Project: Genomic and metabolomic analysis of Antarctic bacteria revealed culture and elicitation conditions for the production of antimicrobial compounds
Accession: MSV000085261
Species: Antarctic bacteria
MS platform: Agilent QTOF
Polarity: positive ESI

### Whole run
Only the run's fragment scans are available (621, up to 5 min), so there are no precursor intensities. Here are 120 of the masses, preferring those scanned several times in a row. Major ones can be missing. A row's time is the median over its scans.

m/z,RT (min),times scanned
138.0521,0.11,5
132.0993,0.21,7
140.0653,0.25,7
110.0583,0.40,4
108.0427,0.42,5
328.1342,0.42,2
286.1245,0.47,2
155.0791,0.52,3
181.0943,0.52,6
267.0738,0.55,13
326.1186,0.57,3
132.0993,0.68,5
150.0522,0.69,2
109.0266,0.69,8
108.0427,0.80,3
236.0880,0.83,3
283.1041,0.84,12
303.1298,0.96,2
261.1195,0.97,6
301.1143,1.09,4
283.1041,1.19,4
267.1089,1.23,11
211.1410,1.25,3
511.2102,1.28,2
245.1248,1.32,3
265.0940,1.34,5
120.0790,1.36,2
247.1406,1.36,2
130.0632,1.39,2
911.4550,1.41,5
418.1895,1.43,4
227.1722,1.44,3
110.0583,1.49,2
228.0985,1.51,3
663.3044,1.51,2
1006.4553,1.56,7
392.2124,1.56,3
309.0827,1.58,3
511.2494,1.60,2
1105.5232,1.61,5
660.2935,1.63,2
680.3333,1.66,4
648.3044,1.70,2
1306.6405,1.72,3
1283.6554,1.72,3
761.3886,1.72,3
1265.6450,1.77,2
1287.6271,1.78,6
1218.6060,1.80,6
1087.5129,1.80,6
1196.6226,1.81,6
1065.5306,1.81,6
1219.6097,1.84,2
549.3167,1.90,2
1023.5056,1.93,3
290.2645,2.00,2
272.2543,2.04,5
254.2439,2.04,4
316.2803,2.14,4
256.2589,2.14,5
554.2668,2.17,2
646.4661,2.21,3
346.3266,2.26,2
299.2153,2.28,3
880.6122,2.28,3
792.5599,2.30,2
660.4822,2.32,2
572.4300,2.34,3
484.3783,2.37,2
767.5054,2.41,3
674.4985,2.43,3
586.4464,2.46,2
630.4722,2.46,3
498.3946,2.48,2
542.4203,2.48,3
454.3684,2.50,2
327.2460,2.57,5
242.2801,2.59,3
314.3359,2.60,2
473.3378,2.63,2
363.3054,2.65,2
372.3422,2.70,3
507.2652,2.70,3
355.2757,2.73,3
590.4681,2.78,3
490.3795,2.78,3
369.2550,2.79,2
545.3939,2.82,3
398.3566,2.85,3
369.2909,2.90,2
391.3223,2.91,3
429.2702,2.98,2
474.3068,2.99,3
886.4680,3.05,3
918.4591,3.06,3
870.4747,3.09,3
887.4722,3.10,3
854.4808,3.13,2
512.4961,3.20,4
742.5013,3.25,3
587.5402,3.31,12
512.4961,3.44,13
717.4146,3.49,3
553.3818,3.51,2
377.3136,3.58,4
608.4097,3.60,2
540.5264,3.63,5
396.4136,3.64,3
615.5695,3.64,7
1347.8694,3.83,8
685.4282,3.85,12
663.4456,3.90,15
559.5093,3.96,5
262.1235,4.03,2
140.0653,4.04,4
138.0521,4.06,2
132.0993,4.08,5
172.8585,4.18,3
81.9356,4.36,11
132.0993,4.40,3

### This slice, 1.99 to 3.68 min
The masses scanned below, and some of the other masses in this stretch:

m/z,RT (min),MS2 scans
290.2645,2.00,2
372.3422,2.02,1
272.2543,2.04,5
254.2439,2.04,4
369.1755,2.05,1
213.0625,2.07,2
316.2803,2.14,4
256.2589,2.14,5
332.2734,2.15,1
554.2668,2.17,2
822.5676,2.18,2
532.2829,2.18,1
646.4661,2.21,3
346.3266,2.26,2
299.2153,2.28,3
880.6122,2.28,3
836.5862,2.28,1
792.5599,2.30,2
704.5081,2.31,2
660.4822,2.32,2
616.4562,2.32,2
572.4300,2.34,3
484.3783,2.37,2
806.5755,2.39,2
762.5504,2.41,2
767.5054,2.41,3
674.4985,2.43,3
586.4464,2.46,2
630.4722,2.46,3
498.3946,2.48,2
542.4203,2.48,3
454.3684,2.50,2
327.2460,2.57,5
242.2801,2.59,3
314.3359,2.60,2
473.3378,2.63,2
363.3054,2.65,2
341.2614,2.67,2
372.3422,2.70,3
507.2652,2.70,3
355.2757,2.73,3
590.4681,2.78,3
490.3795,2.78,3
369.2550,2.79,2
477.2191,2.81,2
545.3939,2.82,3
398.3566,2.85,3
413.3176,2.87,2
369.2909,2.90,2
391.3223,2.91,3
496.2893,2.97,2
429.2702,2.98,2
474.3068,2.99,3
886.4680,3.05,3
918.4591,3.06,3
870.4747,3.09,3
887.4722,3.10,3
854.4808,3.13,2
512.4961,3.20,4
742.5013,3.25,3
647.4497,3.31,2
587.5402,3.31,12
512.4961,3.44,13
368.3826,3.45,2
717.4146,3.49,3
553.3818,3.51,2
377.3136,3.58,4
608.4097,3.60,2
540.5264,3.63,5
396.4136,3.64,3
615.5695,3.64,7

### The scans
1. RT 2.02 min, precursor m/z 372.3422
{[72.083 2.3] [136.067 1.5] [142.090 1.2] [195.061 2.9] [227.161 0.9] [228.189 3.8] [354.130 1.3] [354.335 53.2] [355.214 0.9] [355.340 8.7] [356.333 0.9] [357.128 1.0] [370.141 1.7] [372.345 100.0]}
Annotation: Composition C22H46NO3+; not identified further. This scan alone may not settle the call. Confidence 0.93.
Peaks: 354.335 = C22H44NO2+ (H2O lost); 372.345 = C22H46NO3+ (precursor)

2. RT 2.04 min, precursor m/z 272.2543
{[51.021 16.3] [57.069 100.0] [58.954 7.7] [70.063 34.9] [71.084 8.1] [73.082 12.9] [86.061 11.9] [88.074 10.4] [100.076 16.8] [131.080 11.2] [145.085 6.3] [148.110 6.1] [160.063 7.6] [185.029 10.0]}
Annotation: Ion C16H34NO2+, likely [M+H]+ of C16H33NO2; structure open. This scan alone may not settle the call. Confidence 0.87.
Peaks: 57.069 = C4H9+; 71.084 = C5H11+; 86.061 = C4H8NO+; 88.074 = C4H10NO+; 100.076 = C5H10NO+
Candidates for C16H33NO2 [M+H]+, with the chance of each: delmopinol, CCCC(CCC)CCCC1COCCN1CCO 0.35; none of these 0.65

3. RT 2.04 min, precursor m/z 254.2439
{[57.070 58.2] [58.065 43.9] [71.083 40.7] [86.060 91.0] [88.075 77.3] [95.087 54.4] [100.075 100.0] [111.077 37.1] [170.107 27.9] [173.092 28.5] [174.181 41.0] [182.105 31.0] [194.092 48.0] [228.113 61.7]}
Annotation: Appears at about the same time as scan 2, and the two masses fit one molecule, C16H33NO2, as [M+H]+ there and [M+H-H2O]+ here. From this scan alone: No annotation.

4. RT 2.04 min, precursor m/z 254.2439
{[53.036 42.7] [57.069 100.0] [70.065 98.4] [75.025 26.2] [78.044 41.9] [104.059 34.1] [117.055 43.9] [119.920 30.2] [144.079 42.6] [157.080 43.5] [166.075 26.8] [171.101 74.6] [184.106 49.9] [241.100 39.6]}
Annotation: Comes out with scan 2, and the two masses fit one molecule, C16H33NO2, as [M+H]+ there and [M+H-H2O]+ here. Without that clue: Unknown.

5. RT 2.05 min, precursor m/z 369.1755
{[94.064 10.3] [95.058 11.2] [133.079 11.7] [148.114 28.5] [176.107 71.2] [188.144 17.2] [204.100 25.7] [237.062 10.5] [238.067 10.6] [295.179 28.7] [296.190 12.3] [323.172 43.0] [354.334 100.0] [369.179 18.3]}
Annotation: Best ion formula, uncertain: C21H25N2O4+. This scan alone may not settle the call. Confidence 0.60.
Peaks: 94.064 = C6H8N+; 176.107 = C11H14NO+; 188.144 = C13H18N+; 204.100 = C12H14NO2+; 295.179 = C19H23N2O+ (C2H2O3 lost); 323.172 = C20H23N2O2+ (CH2O2 lost); 369.179 = C21H25N2O4+ (precursor)
Candidates for C21H24N2O4 [M+H]+, with the chance of each: NC(CCCCNC(=O)OCC1c2ccccc2-c2ccccc21)C(=O)O 0.19; Fmoc-Lys-OH, NCCCCC(NC(=O)OCC1c2ccccc2-c2ccccc21)C(=O)O 0.15; none of these 0.66

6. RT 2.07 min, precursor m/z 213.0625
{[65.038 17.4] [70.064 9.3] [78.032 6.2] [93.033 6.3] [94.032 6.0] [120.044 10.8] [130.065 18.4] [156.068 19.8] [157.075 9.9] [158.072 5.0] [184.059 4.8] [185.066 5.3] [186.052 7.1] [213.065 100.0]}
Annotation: Precursor loses HCN to 186.052. Small ions: 130.065 C9H8N+, 70.064 C4H8N+. Often a marker: 130.065 (indole methylene), 70.064 (proline immonium); isomers are possible.

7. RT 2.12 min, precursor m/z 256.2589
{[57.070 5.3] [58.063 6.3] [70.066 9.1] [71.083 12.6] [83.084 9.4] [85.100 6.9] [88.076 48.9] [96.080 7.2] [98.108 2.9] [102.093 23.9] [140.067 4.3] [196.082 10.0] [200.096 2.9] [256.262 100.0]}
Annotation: No confident match or formula.

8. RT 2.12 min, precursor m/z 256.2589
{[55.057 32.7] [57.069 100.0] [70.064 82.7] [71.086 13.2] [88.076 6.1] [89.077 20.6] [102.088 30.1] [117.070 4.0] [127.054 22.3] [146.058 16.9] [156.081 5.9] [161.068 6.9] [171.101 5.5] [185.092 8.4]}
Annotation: No confident match or formula.

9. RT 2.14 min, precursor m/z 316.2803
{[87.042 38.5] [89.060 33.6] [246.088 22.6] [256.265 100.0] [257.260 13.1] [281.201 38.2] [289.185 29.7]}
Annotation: Composition C18H38NO3+; not identified further. This scan alone may not settle the call.

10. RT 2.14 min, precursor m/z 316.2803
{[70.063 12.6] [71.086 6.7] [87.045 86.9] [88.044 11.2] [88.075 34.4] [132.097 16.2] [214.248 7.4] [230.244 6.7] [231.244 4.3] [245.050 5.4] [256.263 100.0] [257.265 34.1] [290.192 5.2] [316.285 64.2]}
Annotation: Composition C18H38NO3+; not identified further. This scan alone may not settle the call. Confidence 0.90.
Peaks: 70.063 = C4H8N+; 71.086 = C5H11+; 87.045 = C4H7O2+; 88.075 = C4H10NO+; 256.263 = C16H34NO+ (C2H4O2 lost); 316.285 = C18H38NO3+ (precursor)

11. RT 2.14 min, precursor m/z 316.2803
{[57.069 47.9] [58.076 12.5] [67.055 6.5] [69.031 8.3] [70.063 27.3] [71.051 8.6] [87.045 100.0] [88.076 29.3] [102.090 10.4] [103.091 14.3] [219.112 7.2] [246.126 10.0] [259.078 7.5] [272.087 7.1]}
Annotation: Composition C18H38NO3+; not identified further. This scan alone may not settle the call. Confidence 0.94.
Peaks: 57.069 = C4H9+; 67.055 = C5H7+; 70.063 = C4H8N+; 88.076 = C4H10NO+; 102.090 = C5H12NO+

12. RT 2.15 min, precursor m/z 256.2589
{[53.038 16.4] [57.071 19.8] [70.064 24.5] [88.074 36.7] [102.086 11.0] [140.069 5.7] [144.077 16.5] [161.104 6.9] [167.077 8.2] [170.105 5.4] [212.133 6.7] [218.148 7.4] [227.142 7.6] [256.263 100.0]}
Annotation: Not annotated.

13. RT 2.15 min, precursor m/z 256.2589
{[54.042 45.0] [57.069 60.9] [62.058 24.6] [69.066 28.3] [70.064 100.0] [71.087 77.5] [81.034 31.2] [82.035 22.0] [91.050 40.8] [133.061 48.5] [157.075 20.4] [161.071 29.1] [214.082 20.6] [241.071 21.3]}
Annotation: Unknown.

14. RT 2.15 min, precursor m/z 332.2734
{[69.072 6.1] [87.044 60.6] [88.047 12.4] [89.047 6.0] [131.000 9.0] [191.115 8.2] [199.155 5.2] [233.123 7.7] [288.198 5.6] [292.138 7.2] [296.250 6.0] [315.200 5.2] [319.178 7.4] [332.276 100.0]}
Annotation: Small ions: 87.044 C4H7O2+.

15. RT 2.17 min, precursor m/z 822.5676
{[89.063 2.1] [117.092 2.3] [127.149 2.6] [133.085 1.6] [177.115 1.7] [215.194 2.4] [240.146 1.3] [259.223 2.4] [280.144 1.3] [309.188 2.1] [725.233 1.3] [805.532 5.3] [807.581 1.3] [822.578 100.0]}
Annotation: Best ion formula, uncertain: C39H84NO16+. This scan alone may not settle the call.

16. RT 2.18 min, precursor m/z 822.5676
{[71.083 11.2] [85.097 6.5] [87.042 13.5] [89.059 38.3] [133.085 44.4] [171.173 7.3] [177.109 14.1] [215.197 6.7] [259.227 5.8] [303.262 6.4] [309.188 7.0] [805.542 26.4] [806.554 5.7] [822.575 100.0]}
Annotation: Ion C39H84NO16+, likely [M+NH4]+ of C39H80O16; structure open. Confidence 0.72.
Peaks: 89.059 = C4H9O2+; 133.085 = C6H13O3+; 171.173 = C11H23O+; 259.227 = C15H31O3+; 309.188 = C14H29O7+; 805.542 = C39H81O16+ (NH3 lost); 822.575 = C39H84NO16+ (precursor)
Candidates for C39H80O16 [M+NH4]+, with the chance of each: CCCCCCCCCOCCOCCOCCOCCOCCOCCOCCOCCOCCOCCOCCOCCOCCOCCOCCO 0.34; CCCCCCC(C)COCCOCCOCCOCCOCCOCCOCCOCCOCCOCCOCCOCCOCCOCCOCCO (in silico) 0.03; none of these 0.63

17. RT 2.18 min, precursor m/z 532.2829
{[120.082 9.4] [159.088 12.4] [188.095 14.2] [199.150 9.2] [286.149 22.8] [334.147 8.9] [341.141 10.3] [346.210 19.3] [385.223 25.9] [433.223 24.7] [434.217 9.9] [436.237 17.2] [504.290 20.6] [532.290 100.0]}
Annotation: Precursor loses CO to 504.290.

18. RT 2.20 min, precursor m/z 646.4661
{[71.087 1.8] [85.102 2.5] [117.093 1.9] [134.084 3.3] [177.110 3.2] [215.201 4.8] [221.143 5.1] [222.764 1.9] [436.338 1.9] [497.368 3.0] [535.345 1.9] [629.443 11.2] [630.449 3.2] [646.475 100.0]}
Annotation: Ion C31H68NO12+, likely [M+NH4]+ of C31H64O12; structure open. Confidence 0.93. Likely class: Organooxygen compounds. This scan alone may not settle the call.
Peaks: 71.087 = C5H11+; 85.102 = C6H13+; 177.110 = C8H17O4+; 215.201 = C13H27O2+; 497.368 = C25H53O9+; 629.443 = C31H65O12+ (NH3 lost); 646.475 = C31H68NO12+ (precursor)
Candidates for C31H64O12 [M+NH4]+, with the chance of each: CCCCCCCCCOCCOCCOCCOCCOCCOCCOCCOCCOCCOCCOCCO 0.40; none of these 0.60

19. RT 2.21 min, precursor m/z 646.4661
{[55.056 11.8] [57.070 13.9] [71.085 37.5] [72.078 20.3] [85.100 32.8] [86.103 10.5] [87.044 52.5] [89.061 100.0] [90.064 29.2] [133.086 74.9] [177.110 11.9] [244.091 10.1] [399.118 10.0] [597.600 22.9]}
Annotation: Tentatively CCCCCCCCCOCCOCCOCCOCCOCCOCCOCCOCCOCCOCCOCCO (C31H64O12, [M+NH4]+). Confidence 0.50.
Peaks: 57.070 = C4H9+; 71.085 = C5H11+; 85.100 = C6H13+; 87.044 = C4H7O2+; 89.061 = C4H9O2+; 133.086 = C6H13O3+; 177.110 = C8H17O4+
Candidates for C31H64O12 [M+NH4]+, with the chance of each: CCCCCCCCCOCCOCCOCCOCCOCCOCCOCCOCCOCCOCCOCCO 0.50; none of these 0.50

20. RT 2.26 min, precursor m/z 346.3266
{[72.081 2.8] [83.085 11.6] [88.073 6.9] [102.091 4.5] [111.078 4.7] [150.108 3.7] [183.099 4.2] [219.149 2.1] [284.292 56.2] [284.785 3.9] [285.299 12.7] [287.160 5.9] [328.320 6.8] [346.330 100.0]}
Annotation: Tentatively 2-[2-(2-hydroxyethoxy)ethyl-tetradecylamino]ethanol, CCCCCCCCCCCCCCN(CCO)CCOCCO or a related isomer (C20H43NO3, [M+H]+). Confidence 0.60. Likely class: Organonitrogen compounds.
Peaks: 72.081 = C4H10N+; 83.085 = C6H11+; 102.091 = C5H12NO+; 284.292 = C18H38NO+ (C2H6O2 lost); 328.320 = C20H42NO2+ (H2O lost); 346.330 = C20H44NO3+ (precursor)

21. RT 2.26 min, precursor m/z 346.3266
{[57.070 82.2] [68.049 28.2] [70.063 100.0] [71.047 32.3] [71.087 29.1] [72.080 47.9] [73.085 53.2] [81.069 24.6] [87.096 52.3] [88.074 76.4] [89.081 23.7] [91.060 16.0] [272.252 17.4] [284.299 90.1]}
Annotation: Best ion formula, uncertain: C20H44NO3+. This scan alone may not settle the call. Much of the strong signal is not assigned to this ion.

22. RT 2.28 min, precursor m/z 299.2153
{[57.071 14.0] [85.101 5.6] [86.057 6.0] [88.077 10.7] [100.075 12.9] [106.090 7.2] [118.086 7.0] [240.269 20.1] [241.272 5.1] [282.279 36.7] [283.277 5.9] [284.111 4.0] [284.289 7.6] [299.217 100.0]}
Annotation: Small ions: 85.101 C6H13+, 57.071 C4H9+.

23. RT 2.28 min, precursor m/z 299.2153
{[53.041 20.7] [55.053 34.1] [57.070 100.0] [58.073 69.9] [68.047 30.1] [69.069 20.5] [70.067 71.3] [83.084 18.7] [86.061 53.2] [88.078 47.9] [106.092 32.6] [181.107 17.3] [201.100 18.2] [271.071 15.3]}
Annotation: Small ions: 86.061 C4H8NO+, 83.084 C6H11+, 69.069 C5H9+, 57.070 C4H9+, 55.053 C4H7+.

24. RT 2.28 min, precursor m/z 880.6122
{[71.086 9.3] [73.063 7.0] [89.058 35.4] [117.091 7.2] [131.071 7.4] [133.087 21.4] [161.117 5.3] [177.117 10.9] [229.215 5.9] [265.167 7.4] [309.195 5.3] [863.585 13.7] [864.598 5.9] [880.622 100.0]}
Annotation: Best ion formula, uncertain: C42H90NO17+. Confidence 0.63.
Peaks: 71.086 = C5H11+; 89.058 = C4H9O2+; 117.091 = C6H13O2+; 131.071 = C6H11O3+; 133.087 = C6H13O3+; 161.117 = C8H17O3+; 229.215 = C14H29O2+; 863.585 = C42H87O17+ (NH3 lost); 880.622 = C42H90NO17+ (precursor)

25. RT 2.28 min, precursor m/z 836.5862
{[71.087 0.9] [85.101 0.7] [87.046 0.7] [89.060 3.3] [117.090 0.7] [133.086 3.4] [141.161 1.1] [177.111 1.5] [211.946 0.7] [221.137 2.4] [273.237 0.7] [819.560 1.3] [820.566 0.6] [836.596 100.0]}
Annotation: Ion C40H86NO16+, likely [M+NH4]+ of C40H82O16; structure open. Confidence 0.72.
Peaks: 71.087 = C5H11+; 85.101 = C6H13+; 89.060 = C4H9O2+; 117.090 = C6H13O2+; 133.086 = C6H13O3+; 177.111 = C8H17O4+; 221.137 = C10H21O5+; 819.560 = C40H83O16+ (NH3 lost); 836.596 = C40H86NO16+ (precursor)
Candidates for C40H82O16 [M+NH4]+, with the chance of each: CCCCCCCCCCOCCOCCOCCOCCOCCOCCOCCOCCOCCOCCOCCOCCOCCOCCOCCO 0.28; none of these 0.72

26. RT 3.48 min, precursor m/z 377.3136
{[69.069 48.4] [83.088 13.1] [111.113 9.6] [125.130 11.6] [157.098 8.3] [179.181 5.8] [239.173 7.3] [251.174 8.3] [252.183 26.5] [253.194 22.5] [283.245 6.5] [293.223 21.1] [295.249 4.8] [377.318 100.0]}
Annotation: Candidate ion formulas, none certain: C23H41N2O2+, score 0.21. Small ions: 69.069 C5H9+.

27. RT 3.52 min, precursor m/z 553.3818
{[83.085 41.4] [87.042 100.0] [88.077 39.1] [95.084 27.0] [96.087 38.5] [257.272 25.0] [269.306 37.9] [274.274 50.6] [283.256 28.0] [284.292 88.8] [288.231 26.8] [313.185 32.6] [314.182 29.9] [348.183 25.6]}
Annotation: Best ion formula, uncertain: C30H53N2O7+. Confidence 0.53.
Peaks: 83.085 = C6H11+; 88.077 = C4H10NO+; 95.084 = C7H11+; 274.274 = C16H36NO2+; 284.292 = C18H38NO+; 288.231 = C19H30NO+

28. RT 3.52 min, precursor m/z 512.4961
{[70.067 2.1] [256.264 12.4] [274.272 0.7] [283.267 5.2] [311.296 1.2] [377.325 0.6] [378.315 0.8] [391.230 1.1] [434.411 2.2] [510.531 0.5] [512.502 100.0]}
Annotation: Best ion formula, uncertain: C32H66NO3+. This scan alone may not settle the call. Confidence 0.69.
Peaks: 256.264 = C16H34NO+; 274.272 = C16H36NO2+; 311.296 = C20H39O2+; 512.502 = C32H66NO3+ (precursor)

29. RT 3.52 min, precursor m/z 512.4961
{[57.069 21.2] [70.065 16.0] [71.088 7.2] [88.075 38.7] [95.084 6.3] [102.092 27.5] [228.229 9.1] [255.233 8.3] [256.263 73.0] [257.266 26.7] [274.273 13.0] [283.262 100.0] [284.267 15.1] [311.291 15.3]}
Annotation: Best ion formula, uncertain: C32H66NO3+. This scan alone may not settle the call. Confidence 0.53.
Peaks: 57.069 = C4H9+; 70.065 = C4H8N+; 88.075 = C4H10NO+; 95.084 = C7H11+; 102.092 = C5H12NO+; 228.229 = C14H30NO+; 255.233 = C16H31O2+; 256.263 = C16H34NO+; 274.273 = C16H36NO2+; 283.262 = C18H35O2+; 311.291 = C20H39O2+

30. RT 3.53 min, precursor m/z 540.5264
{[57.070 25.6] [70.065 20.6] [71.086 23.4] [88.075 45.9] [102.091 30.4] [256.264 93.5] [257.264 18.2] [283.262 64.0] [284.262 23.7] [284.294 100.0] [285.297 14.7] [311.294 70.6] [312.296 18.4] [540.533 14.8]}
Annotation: Small ions: 88.075 C4H10NO+, 71.086 C5H11+, 70.065 C4H8N+, 57.070 C4H9+. Often a marker: 70.065 (proline immonium); isomers are possible.

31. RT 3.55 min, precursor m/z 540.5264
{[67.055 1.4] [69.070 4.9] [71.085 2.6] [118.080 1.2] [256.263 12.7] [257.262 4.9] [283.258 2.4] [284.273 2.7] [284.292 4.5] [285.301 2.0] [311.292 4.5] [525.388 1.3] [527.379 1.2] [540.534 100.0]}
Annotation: Small ions: 71.085 C5H11+, 69.070 C5H9+, 67.055 C5H7+.

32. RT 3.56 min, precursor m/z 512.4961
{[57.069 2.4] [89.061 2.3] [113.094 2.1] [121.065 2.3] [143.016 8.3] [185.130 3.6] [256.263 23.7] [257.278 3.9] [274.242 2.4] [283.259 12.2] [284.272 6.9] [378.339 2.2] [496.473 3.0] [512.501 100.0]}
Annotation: Best ion formula, uncertain: C32H66NO3+. This scan alone may not settle the call. Confidence 0.74.
Peaks: 57.069 = C4H9+; 121.065 = C8H9O+; 256.263 = C16H34NO+; 496.473 = C31H62NO3+ (CH4 lost); 512.501 = C32H66NO3+ (precursor)

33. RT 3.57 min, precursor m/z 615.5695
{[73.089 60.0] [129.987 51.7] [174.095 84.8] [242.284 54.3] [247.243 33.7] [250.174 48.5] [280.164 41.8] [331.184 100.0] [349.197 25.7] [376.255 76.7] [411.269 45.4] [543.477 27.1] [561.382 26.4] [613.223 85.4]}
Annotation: Unassigned.

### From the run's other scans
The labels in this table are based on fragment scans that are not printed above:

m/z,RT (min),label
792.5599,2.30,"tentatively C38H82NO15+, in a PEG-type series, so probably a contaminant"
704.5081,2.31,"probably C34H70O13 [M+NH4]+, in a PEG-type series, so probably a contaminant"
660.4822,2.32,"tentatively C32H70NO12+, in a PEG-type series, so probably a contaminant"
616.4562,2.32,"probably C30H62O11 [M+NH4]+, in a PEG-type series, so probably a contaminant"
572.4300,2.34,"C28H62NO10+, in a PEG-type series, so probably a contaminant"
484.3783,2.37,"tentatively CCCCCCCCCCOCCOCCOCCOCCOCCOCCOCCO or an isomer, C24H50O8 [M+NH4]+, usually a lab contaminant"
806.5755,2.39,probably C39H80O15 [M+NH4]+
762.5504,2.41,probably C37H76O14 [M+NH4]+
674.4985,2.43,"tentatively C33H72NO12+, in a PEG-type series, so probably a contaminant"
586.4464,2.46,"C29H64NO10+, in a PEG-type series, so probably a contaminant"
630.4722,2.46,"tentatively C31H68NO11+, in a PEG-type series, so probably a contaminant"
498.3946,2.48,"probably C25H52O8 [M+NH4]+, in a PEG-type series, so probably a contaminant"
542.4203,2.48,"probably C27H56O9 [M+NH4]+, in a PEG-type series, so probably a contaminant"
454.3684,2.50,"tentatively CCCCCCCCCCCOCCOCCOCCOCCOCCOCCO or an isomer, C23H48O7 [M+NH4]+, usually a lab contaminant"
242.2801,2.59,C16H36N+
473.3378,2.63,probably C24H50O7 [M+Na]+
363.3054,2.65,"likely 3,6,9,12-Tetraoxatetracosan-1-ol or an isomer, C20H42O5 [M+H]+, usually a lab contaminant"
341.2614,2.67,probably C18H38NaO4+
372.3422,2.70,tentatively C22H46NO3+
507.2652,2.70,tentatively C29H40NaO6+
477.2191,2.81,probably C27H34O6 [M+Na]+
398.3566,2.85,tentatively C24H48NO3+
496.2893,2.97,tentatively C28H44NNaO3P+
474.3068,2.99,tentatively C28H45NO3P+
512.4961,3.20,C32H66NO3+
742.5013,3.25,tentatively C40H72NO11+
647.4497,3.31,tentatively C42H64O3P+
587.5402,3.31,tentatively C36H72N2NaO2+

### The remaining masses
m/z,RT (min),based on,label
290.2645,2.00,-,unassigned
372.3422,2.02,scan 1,probably C22H46NO3+
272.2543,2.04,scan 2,probably C16H33NO2 [M+H]+
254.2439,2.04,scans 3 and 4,unassigned
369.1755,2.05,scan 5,tentatively C21H25N2O4+
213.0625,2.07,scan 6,unassigned
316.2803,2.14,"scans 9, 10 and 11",probably C18H38NO3+
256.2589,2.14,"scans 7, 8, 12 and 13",unassigned
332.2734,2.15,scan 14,unassigned
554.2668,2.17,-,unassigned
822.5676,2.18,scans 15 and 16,probably C39H80O16 [M+NH4]+
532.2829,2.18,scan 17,unassigned
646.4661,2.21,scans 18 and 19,"tentatively CCCCCCCCCOCCOCCOCCOCCOCCOCCOCCOCCOCCOCCOCCO, C31H64O12 [M+NH4]+, usually a lab contaminant"
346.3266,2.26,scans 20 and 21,"tentatively 2-[2-(2-hydroxyethoxy)ethyl-tetradecylamino]ethanol or an isomer, C20H43NO3 [M+H]+, usually a lab contaminant"
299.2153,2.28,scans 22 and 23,unassigned
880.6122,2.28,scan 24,"tentatively C42H90NO17+, in a PEG-type series, so probably a contaminant"
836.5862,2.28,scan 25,"probably C40H82O16 [M+NH4]+, in a PEG-type series, so probably a contaminant"
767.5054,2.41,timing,probably [M+Na]+ of the molecule that gives 762.5504 (C37H76O14)
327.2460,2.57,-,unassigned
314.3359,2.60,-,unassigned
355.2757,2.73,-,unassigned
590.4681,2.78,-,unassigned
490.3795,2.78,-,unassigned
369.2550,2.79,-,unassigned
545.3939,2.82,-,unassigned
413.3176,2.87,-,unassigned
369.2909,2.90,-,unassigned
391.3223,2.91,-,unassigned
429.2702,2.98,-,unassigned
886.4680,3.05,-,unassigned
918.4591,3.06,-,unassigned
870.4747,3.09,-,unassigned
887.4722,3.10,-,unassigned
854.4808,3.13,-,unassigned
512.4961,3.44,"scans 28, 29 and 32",tentatively C32H66NO3+
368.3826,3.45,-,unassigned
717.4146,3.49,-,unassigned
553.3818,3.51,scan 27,tentatively C30H53N2O7+
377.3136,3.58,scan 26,unassigned
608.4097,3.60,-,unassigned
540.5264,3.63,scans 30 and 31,unassigned
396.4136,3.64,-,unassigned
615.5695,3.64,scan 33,unassigned

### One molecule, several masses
- At 2.41 min, 2 masses probably come from one molecule, C37H76O14: 762.5504 [M+NH4]+ and 767.5054 [M+Na]+.